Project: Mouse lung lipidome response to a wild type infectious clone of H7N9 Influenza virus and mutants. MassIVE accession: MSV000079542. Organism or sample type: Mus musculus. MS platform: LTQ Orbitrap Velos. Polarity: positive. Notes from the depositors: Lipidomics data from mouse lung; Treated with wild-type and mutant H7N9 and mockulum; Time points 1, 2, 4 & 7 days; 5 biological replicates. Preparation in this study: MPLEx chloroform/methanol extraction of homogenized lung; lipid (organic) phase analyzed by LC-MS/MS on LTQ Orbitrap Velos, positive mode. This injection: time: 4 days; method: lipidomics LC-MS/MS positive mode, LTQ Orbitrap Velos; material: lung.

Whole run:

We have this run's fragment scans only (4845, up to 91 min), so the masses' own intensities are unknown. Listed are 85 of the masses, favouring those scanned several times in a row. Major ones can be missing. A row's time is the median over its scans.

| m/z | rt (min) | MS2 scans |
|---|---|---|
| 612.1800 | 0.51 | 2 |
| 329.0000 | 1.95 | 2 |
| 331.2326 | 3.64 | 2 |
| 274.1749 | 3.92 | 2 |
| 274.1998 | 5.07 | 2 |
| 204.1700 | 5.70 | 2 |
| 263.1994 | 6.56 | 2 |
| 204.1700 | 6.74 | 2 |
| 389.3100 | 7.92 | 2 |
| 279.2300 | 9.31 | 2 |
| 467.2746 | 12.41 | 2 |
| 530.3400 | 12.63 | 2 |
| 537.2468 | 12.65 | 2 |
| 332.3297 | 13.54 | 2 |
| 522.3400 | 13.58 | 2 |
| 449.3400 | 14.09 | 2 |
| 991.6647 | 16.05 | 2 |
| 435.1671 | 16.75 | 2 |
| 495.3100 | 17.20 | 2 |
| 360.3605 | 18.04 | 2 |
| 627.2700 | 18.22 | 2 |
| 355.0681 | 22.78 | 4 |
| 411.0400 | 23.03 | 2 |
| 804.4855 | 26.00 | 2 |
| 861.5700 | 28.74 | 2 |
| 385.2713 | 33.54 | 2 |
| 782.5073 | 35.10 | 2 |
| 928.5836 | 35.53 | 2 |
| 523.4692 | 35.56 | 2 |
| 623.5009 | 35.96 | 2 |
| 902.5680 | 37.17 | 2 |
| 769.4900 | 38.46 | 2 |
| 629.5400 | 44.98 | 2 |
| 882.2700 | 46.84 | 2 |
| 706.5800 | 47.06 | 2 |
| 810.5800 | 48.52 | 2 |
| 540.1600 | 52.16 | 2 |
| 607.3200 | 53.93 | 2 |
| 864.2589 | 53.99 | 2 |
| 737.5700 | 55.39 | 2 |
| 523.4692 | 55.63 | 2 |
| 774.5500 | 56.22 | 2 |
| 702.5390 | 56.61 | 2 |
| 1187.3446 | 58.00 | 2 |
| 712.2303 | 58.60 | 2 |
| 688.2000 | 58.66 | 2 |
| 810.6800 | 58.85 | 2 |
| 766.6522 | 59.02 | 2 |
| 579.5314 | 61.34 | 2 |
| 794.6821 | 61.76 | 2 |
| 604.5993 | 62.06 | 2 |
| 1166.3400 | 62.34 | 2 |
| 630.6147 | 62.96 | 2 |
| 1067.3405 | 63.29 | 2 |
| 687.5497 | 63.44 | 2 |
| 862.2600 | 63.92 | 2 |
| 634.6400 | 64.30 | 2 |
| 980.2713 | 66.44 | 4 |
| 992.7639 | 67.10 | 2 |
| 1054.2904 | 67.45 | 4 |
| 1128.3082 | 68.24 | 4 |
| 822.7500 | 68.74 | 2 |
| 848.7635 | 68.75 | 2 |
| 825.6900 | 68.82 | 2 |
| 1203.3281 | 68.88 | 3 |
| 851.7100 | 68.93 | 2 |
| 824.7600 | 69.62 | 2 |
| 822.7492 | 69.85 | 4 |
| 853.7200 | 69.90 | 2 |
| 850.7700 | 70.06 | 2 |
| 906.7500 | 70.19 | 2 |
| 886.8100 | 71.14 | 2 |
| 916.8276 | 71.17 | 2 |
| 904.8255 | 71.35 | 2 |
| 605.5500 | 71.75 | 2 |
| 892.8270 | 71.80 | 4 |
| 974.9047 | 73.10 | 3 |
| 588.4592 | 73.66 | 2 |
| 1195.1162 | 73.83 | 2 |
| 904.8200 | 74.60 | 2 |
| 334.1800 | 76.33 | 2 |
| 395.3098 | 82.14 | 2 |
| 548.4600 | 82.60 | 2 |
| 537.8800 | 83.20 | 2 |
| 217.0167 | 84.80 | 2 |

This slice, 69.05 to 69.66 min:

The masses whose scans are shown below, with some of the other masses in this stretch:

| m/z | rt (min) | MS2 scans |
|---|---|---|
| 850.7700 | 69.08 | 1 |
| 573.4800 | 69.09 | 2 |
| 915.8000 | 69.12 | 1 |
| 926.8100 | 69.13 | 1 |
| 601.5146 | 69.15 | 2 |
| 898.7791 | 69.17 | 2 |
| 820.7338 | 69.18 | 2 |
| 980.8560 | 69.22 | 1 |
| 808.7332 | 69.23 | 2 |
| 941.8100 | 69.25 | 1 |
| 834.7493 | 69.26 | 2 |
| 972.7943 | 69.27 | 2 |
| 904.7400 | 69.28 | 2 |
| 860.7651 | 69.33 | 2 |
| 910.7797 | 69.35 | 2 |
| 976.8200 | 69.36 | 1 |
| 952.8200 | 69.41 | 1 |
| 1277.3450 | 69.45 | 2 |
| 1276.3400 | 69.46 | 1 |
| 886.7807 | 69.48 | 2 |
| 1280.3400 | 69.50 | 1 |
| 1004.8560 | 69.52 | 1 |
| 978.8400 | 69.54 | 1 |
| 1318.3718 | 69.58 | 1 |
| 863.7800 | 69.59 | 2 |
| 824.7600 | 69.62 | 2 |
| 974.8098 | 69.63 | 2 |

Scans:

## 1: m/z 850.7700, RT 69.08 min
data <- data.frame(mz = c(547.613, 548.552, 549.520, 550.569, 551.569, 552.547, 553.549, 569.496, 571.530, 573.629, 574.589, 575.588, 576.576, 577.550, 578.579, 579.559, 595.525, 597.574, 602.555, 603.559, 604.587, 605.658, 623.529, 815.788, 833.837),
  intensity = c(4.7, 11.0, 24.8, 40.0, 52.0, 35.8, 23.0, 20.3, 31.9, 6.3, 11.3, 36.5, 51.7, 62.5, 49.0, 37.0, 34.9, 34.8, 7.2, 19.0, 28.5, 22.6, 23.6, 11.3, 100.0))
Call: Tentative composition C53H102NO6+. The selected precursor is its M+2 isotope peak.

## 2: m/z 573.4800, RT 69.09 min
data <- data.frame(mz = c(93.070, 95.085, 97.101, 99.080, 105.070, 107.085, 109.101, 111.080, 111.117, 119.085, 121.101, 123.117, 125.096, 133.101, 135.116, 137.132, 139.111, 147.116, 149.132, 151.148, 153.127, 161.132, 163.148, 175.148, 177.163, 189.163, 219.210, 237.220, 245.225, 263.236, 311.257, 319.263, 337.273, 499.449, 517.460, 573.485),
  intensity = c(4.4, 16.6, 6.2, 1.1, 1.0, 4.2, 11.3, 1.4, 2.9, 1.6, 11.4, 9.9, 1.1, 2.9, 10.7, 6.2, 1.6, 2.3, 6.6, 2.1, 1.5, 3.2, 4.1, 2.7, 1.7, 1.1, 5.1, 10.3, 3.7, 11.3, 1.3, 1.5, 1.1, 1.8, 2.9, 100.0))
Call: Fragments with one fitting formula: 163.148 C12H19+, 161.132 C12H17+, 153.127 C10H17O+, 151.148 C11H19+, 149.132 C11H17+, 147.116 C11H15+, 139.111 C9H15O+, 137.132 C10H17+, 135.116 C10H15+, 133.101 C10H13+, 125.096 C8H13O+, 123.117 C9H15+, 121.101 C9H13+, 119.085 C9H11+, 111.117 C8H15+, 111.080 C7H11O+, 109.101 C8H13+, 107.085 C8H11+, 105.070 C8H9+, 99.080 C6H11O+, 97.101 C7H13+, 95.085 C7H11+, 93.070 C7H9+.

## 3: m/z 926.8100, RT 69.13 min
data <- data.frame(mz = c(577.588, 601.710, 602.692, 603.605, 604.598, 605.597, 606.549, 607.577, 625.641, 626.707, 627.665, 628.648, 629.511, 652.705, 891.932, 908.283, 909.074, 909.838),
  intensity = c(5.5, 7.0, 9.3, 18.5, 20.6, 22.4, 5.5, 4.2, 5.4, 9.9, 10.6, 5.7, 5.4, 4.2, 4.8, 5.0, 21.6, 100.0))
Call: Tentative composition C59H108NO6+.

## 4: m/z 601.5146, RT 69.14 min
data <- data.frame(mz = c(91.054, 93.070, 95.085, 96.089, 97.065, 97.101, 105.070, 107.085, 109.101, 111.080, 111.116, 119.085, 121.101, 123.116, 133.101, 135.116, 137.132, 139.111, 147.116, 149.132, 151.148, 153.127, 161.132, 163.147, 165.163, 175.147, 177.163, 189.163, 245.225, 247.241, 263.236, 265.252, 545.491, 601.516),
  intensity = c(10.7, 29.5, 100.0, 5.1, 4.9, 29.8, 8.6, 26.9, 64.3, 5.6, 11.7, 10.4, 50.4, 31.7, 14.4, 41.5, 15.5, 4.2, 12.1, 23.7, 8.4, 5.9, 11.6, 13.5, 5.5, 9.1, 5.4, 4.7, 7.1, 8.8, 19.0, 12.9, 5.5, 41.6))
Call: Tentative composition C39H69O4+.
Peak assignments:
601.516 precursor
545.491 C36H65O3+ (loss of C3H4O)
265.252 C18H33O+
263.236 C18H31O+
247.241 C18H31+
245.225 C18H29+
189.163 C14H21+
177.163 C13H21+
175.147 C13H19+
165.163 C12H21+
163.147 C12H19+
161.132 C12H17+
153.127 C10H17O+
151.148 C11H19+
149.132 C11H17+
147.116 C11H15+
139.111 C9H15O+
137.132 C10H17+
135.116 C10H15+
133.101 C10H13+
123.116 C9H15+
121.101 C9H13+
119.085 C9H11+
111.116 C8H15+
111.080 C7H11O+
109.101 C8H13+
107.085 C8H11+
105.070 C8H9+
97.101 C7H13+
97.065 C6H9O+
95.085 C7H11+
93.070 C7H9+
91.054 C7H7+

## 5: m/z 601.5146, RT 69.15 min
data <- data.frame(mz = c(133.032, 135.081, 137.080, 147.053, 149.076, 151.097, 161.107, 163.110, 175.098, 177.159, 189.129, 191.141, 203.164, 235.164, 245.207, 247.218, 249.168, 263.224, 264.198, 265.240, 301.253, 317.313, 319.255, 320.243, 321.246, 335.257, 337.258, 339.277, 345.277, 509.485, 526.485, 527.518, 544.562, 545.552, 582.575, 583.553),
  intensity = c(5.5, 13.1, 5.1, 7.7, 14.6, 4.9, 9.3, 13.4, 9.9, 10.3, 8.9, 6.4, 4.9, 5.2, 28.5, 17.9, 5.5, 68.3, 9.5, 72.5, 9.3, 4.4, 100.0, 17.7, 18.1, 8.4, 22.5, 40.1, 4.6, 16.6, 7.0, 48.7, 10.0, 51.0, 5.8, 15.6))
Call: Tentative composition C39H69O4+. A better scan would help confirm this. Some main peaks are unassigned, so the spectrum may be mixed.

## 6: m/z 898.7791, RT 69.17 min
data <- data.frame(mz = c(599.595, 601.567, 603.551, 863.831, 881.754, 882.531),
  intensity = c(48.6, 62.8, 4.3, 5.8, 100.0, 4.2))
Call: C57H104NO6+; most likely C57H100O6 as [M+NH4]+. No structure assigned. Class: Glycerolipids.
Peak assignments:
881.754 C57H101O6+ (loss of NH3)
603.551 C36H75O6+
599.595 C38H79O4+

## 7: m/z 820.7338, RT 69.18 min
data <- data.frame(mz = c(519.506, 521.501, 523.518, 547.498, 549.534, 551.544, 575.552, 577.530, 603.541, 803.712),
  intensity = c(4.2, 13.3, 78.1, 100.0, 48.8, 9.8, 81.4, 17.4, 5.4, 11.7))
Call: Tentative composition C51H98NO6+. A better scan would help confirm this.

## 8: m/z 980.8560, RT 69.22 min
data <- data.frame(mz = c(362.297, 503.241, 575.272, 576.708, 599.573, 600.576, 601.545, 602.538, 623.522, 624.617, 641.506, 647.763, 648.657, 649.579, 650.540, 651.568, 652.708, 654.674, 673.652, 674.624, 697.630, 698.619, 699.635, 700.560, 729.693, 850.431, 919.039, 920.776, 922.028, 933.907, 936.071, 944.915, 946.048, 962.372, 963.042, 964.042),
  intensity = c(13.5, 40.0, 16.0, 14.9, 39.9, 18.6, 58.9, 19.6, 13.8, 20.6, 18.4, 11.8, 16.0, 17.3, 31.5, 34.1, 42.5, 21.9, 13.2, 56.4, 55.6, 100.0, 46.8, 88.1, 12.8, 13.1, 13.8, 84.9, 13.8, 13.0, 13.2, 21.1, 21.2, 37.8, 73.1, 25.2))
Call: Tentative composition C63H114NO6+.
Peak assignments:
920.776 C60H104O6+•
729.693 C45H93O6+
700.560 C44H76O6+•
698.619 C46H82O4+•
697.630 C43H85O6+
674.624 C40H84NO6+
673.652 C48H83N+•
654.674 C42H88NO3+
651.568 C44H75O3+
649.579 C44H75NO2+•
624.617 C44H80O+•
623.522 C38H71O6+
602.538 C43H70O+•
599.573 C41H75O2+

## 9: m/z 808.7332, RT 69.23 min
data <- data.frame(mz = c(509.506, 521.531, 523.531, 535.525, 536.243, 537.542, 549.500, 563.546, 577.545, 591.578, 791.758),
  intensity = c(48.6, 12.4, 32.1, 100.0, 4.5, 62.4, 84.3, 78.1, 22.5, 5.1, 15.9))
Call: Tentative composition C50H98NO6+. A better scan would help confirm this.

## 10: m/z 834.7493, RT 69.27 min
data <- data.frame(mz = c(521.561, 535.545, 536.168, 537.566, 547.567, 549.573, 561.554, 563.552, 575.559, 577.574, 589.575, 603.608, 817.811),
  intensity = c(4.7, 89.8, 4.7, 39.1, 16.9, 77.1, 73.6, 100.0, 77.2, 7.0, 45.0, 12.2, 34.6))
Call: Tentative composition C52H100NO6+.

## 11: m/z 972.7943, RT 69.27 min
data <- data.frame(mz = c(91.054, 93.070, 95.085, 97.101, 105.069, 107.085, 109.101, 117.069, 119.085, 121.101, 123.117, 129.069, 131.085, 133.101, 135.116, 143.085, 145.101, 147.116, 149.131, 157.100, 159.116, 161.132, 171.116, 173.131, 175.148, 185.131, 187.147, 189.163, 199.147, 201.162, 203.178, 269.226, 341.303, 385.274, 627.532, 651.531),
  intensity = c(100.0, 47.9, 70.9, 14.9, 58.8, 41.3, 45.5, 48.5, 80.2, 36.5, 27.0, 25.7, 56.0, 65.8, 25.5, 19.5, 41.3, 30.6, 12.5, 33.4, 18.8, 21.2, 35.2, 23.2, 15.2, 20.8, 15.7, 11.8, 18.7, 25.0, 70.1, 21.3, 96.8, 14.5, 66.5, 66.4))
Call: C63H106NO6+; most likely C63H102O6 as [M+NH4]+. No structure assigned. Class: Glycerolipids.
Peak assignments:
651.531 C43H71O4+
627.532 C41H71O4+
385.274 C25H37O3+
341.303 C21H41O3+
269.226 C20H29+
203.178 C15H23+
201.162 C15H21+
199.147 C15H19+
189.163 C14H21+
187.147 C14H19+
185.131 C14H17+
175.148 C13H19+
173.131 C13H17+
171.116 C13H15+
161.132 C12H17+
159.116 C12H15+
157.100 C12H13+
149.131 C11H17+
147.116 C11H15+
145.101 C11H13+
143.085 C11H11+
135.116 C10H15+
133.101 C10H13+
131.085 C10H11+
129.069 C10H9+
123.117 C9H15+
121.101 C9H13+
119.085 C9H11+
117.069 C9H9+
109.101 C8H13+
107.085 C8H11+
105.069 C8H9+
97.101 C7H13+
95.085 C7H11+
93.070 C7H9+
91.054 C7H7+

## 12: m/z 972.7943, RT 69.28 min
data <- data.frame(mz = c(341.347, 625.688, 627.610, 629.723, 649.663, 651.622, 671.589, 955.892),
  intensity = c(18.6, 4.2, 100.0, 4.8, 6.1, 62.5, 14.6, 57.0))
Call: Ion formula C63H106NO6+; adduct and structure open. A better scan would help confirm this.

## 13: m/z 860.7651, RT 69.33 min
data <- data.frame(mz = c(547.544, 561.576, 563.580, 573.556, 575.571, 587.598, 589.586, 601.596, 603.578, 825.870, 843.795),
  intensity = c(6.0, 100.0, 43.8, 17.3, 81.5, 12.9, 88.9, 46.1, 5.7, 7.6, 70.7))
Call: Ion formula C54H102NO6+; adduct and structure open. A better scan would help confirm this.

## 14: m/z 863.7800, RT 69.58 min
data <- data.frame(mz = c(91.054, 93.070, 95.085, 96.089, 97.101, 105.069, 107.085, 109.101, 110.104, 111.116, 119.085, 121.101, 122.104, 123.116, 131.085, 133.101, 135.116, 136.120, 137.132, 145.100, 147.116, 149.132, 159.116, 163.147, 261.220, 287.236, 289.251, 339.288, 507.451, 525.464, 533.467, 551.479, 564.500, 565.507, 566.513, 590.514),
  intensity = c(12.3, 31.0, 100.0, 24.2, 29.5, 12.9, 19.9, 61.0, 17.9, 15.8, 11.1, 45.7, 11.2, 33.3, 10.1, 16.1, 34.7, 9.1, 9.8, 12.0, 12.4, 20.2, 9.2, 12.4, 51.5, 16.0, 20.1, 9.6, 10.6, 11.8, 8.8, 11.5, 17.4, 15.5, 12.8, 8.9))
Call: Fragments with one fitting formula: 163.147 C12H19+, 159.116 C12H15+, 149.132 C11H17+, 147.116 C11H15+, 145.100 C11H13+, 137.132 C10H17+, 135.116 C10H15+, 133.101 C10H13+, 131.085 C10H11+, 123.116 C9H15+, 121.101 C9H13+, 119.085 C9H11+, 111.116 C8H15+, 109.101 C8H13+, 107.085 C8H11+, 105.069 C8H9+, 97.101 C7H13+, 95.085 C7H11+, 93.070 C7H9+, 91.054 C7H7+.

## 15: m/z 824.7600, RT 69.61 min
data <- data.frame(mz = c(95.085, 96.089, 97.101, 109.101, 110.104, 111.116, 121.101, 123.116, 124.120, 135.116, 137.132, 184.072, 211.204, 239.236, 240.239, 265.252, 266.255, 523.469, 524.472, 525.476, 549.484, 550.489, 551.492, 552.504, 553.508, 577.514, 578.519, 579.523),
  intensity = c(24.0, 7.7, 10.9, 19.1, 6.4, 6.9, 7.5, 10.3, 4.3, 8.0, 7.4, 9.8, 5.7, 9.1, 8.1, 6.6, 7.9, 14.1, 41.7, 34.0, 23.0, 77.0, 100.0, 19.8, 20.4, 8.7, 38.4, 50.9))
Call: Tentative composition C51H100NO6+. The selected precursor is its M+2 isotope peak.

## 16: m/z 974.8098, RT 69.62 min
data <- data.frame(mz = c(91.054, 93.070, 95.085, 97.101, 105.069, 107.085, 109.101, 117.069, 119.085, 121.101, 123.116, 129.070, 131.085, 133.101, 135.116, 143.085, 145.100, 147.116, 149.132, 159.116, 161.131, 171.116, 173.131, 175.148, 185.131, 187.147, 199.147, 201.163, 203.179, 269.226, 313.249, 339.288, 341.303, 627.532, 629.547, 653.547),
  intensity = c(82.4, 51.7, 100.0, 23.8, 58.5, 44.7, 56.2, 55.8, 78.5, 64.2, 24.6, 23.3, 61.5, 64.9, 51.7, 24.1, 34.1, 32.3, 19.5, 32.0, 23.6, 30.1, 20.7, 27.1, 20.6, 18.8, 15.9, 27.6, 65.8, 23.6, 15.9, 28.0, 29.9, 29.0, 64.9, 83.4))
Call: triacylglycerol; TG 60:9; C63H104O6; [M+NH4]+.
Peak assignments:
653.547 C43H73O4+
629.547 C41H73O4+
627.532 C41H71O4+
341.303 C21H41O3+
339.288 C21H39O3+
203.179 C15H23+
201.163 C15H21+
199.147 C15H19+
187.147 C14H19+
185.131 C14H17+
175.148 C13H19+
173.131 C13H17+
171.116 C13H15+
161.131 C12H17+
159.116 C12H15+
149.132 C11H17+
147.116 C11H15+
145.100 C11H13+
143.085 C11H11+
135.116 C10H15+
133.101 C10H13+
131.085 C10H11+
129.070 C10H9+
123.116 C9H15+
121.101 C9H13+
119.085 C9H11+
117.069 C9H9+
109.101 C8H13+
107.085 C8H11+
105.069 C8H9+
97.101 C7H13+
95.085 C7H11+
93.070 C7H9+
91.054 C7H7+

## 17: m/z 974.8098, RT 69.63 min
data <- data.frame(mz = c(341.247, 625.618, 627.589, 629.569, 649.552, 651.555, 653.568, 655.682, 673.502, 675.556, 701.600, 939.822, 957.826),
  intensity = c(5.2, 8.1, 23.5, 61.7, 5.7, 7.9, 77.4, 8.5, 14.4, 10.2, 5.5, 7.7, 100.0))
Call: Tentative composition C63H108NO6+. Class: Glycerolipids.
Peak assignments:
675.556 C45H73NO3+•
673.502 C44H67NO4+•
653.568 C40H77O6+
649.552 C44H73O3+
629.569 C38H77O6+
627.589 C39H79O5+
341.247 C23H33O2+

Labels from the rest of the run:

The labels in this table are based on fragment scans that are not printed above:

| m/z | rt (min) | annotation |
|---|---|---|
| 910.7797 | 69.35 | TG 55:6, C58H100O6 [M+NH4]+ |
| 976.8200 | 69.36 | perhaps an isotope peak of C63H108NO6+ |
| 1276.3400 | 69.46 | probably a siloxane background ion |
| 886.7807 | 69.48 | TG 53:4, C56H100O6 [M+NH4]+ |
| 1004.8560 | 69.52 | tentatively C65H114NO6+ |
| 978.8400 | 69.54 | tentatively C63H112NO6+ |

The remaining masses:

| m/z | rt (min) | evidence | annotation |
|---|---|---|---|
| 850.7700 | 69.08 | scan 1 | perhaps an isotope peak of C53H102NO6+ |
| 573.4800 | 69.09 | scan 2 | unknown |
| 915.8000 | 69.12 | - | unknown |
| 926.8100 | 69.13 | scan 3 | tentatively C59H108NO6+ |
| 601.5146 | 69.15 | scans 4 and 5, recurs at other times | tentatively C39H69O4+ (perhaps background, or a peak's tail) |
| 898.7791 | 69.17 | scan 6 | probably C57H100O6 [M+NH4]+ |
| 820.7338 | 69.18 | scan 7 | tentatively C51H98NO6+ |
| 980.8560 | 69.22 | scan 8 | tentatively C63H114NO6+ |
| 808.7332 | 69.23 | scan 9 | tentatively C50H98NO6+ |
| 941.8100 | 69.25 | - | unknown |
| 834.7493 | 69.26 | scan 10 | tentatively C52H100NO6+ |
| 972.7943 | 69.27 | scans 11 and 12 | probably C63H102O6 [M+NH4]+ |
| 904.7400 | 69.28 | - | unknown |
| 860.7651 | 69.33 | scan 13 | probably C54H102NO6+ |
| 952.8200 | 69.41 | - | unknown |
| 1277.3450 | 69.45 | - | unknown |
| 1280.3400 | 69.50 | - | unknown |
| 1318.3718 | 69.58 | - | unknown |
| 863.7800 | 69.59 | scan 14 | unknown |
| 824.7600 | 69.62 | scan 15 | perhaps an isotope peak of C51H100NO6+ |
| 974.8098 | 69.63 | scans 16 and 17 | TG 60:9, C63H104O6 [M+NH4]+ |